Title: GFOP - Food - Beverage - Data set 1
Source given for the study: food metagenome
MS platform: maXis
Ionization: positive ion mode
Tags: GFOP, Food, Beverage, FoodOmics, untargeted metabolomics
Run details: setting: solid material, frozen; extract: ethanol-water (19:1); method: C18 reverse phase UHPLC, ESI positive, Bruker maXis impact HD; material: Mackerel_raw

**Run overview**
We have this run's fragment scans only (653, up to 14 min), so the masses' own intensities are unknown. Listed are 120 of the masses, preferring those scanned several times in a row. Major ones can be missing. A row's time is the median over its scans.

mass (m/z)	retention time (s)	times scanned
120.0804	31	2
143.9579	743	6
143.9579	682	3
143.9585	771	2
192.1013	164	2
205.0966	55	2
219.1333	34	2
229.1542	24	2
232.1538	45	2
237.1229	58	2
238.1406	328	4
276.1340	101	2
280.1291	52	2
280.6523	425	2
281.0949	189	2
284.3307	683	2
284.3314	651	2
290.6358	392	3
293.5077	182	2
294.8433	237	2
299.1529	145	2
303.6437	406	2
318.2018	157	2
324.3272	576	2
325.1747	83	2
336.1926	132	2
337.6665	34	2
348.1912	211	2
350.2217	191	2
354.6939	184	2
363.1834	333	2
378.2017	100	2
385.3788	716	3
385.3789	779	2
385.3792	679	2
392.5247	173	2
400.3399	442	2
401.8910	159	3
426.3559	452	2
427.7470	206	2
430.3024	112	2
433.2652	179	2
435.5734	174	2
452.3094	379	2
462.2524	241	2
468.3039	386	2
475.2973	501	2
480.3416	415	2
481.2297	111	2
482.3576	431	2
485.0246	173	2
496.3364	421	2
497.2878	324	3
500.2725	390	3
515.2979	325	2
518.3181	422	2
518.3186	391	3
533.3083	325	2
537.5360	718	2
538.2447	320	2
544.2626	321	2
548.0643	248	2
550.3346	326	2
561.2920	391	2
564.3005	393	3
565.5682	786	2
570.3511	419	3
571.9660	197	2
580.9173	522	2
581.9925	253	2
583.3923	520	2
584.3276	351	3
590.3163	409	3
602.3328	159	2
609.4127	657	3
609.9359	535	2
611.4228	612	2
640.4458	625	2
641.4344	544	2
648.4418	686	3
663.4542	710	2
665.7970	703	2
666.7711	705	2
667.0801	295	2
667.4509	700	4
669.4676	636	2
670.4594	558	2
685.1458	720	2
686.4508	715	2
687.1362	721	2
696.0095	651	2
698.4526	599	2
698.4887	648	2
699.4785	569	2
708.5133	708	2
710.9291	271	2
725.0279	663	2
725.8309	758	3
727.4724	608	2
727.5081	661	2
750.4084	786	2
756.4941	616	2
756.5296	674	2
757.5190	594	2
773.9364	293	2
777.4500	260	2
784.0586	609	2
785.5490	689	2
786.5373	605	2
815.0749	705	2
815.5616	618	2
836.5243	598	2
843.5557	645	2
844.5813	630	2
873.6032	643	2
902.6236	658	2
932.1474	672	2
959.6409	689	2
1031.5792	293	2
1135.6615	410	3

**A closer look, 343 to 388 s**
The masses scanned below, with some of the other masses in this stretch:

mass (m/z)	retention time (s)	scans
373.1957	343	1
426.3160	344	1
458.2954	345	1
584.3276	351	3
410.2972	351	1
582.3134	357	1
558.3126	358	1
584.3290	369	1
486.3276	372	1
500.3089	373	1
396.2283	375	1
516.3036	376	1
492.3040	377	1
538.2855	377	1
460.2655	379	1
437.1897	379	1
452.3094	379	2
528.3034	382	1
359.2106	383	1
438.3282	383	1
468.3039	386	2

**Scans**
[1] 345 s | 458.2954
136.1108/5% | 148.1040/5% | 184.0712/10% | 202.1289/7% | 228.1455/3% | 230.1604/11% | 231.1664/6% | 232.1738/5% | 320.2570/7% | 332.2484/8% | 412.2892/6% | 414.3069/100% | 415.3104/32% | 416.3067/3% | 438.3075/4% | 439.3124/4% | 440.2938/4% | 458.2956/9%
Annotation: Likely formula C24H41N3O4 ([M+Na]+, ion C24H41N3NaO4+). Another ion of the same compound would help confirm this.

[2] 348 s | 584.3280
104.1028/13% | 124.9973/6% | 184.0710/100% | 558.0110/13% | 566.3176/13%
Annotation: Likely formula C30H50NO8P ([M+H]+, ion C30H51NO8P+). Likely class: Glycerophospholipids. A better scan would help confirm this.

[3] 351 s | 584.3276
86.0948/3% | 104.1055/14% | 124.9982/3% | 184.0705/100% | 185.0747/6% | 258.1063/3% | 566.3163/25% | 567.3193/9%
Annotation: Likely formula C30H50NO8P ([M+H]+, ion C30H51NO8P+). Likely class: Glycerophospholipids.

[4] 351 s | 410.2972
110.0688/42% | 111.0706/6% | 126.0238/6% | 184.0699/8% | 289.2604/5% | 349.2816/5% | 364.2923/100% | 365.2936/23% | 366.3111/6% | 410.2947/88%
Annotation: Likely formula C22H39N3O4 ([M+H]+, ion C22H40N3O4+). Likely class: Carboxylic acids and derivatives.
Structure candidates for C22H39N3O4 [M+H]+, most likely first:
3-hydroxyhexadecanoyl histidine, CCCCCCCCCCCCCC(O)CC(=O)NC(Cc1cnc[nH]1)C(=O)O (in silico): 7%
CCCCCCCCCCCCCCC(O)C(=O)NC(Cc1cnc[nH]1)C(=O)O (in silico): 5%
other: 88%

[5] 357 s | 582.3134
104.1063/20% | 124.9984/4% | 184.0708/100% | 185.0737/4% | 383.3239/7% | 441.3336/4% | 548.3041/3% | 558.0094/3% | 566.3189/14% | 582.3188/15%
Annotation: Composition C28H50NNaO8P+; not identified further. Likely class: Glycerophospholipids. Another ion of the same compound would help confirm this.

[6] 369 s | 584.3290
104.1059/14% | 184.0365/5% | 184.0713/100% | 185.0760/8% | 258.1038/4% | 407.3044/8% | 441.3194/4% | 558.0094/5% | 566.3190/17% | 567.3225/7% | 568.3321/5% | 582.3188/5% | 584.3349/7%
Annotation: Likely formula C30H50NO8P ([M+H]+, ion C30H51NO8P+). Likely class: Glycerophospholipids.

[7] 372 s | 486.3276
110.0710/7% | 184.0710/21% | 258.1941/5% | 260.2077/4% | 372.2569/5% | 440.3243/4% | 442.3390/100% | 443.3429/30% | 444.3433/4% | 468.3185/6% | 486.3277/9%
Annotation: Best ion formula, uncertain: C28H44N3O4+.

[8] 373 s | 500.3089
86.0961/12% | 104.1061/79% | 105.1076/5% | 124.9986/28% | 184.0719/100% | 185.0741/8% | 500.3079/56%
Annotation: Assigned product ions: 184.0719 C5H15NO4P+, 124.9986 C2H6O4P+, 104.1061 C5H14NO+, 86.0961 C5H12N+. Composition C26H47NO6P+; not identified further. Likely class: Glycerophospholipids.

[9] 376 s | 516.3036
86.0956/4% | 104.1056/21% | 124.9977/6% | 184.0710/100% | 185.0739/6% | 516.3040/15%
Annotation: Fragments are those of a lysophosphatidylcholine. Mass fits LPC 18:4, C26H46NO7P, as [M+H]+.

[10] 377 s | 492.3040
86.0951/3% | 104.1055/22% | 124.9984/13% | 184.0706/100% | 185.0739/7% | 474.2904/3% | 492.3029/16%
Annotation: Lipid: LPC 16:2 (C24H46NO7P, [M+H]+). The chain is known only by its carbons and double bonds.

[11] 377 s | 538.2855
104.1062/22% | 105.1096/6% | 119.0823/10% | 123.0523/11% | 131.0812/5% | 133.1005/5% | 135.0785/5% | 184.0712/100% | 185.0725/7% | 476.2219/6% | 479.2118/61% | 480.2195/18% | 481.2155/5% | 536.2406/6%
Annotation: Comes out with scan 9, and the two masses fit one molecule, C26H46NO7P, as [M+H]+ there and [M+Na]+ here. The ion is then C26H46NNaO7P+.

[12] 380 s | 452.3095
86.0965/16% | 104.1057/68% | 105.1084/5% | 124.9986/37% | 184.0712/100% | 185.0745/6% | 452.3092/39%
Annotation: Fragments: 184.0712 C5H15NO4P+, 104.1057 C5H14NO+. A weak lead: LPC O-14:1, C22H46NO6P, [M+H]+.

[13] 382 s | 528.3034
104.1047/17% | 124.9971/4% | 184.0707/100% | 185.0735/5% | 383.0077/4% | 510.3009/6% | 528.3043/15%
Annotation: lysophosphatidylcholine; LPC 19:5; C27H46NO7P; [M+H]+.

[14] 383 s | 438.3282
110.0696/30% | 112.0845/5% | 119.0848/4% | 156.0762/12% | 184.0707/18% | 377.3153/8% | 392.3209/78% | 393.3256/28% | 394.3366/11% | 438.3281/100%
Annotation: Best ion formula, uncertain: C24H44N3O4+. Likely class: Carboxylic acids and derivatives.
Structure candidates for C24H43N3O4 [M+H]+, most likely first:
CCCCCCCCCCCCCCCCC(O)C(=O)NC(Cc1cnc[nH]1)C(=O)O (in silico): 15%
other: 85%

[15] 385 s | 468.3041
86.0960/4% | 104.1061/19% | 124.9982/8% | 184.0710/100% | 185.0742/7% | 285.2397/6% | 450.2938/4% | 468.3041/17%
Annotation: Assigned ions: 285.2397 C17H33O3+, 184.0710 C5H15NO4P+, 124.9982 C2H6O4P+, 104.1061 C5H14NO+. Fragments are those of a lysophosphatidylcholine. Mass fits LPC 14:0, C22H46NO7P, as [M+H]+. Branching and the place of the chain on the backbone are not determined.

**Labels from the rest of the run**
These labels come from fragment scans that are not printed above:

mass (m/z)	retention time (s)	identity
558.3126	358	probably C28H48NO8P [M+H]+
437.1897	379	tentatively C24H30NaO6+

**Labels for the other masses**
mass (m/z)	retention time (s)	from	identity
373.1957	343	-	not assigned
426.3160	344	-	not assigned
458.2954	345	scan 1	probably C24H41N3O4 [M+Na]+
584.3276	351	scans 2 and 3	probably C30H50NO8P [M+H]+
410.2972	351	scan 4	probably C22H39N3O4 [M+H]+
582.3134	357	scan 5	probably C28H50NNaO8P+
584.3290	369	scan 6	probably C30H50NO8P [M+H]+
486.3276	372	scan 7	tentatively C28H44N3O4+
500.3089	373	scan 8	C26H47NO6P+
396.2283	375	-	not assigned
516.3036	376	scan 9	LPC 18:4, C26H46NO7P [M+H]+
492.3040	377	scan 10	LPC 16:2, C24H46NO7P [M+H]+
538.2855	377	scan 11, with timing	probably [M+Na]+ of the molecule that gives 516.3036 (LPC 18:4)
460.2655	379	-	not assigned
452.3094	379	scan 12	tentatively LPC O-14:1, C22H46NO6P [M+H]+
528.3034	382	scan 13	LPC 19:5, C27H46NO7P [M+H]+
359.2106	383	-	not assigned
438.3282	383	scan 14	tentatively C24H44N3O4+
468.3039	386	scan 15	LPC 14:0, C22H46NO7P [M+H]+

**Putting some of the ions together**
- At 376 s, 2 masses probably come from one molecule, LPC 18:4 (C26H46NO7P): 516.3036 [M+H]+ and 538.2855 [M+Na]+.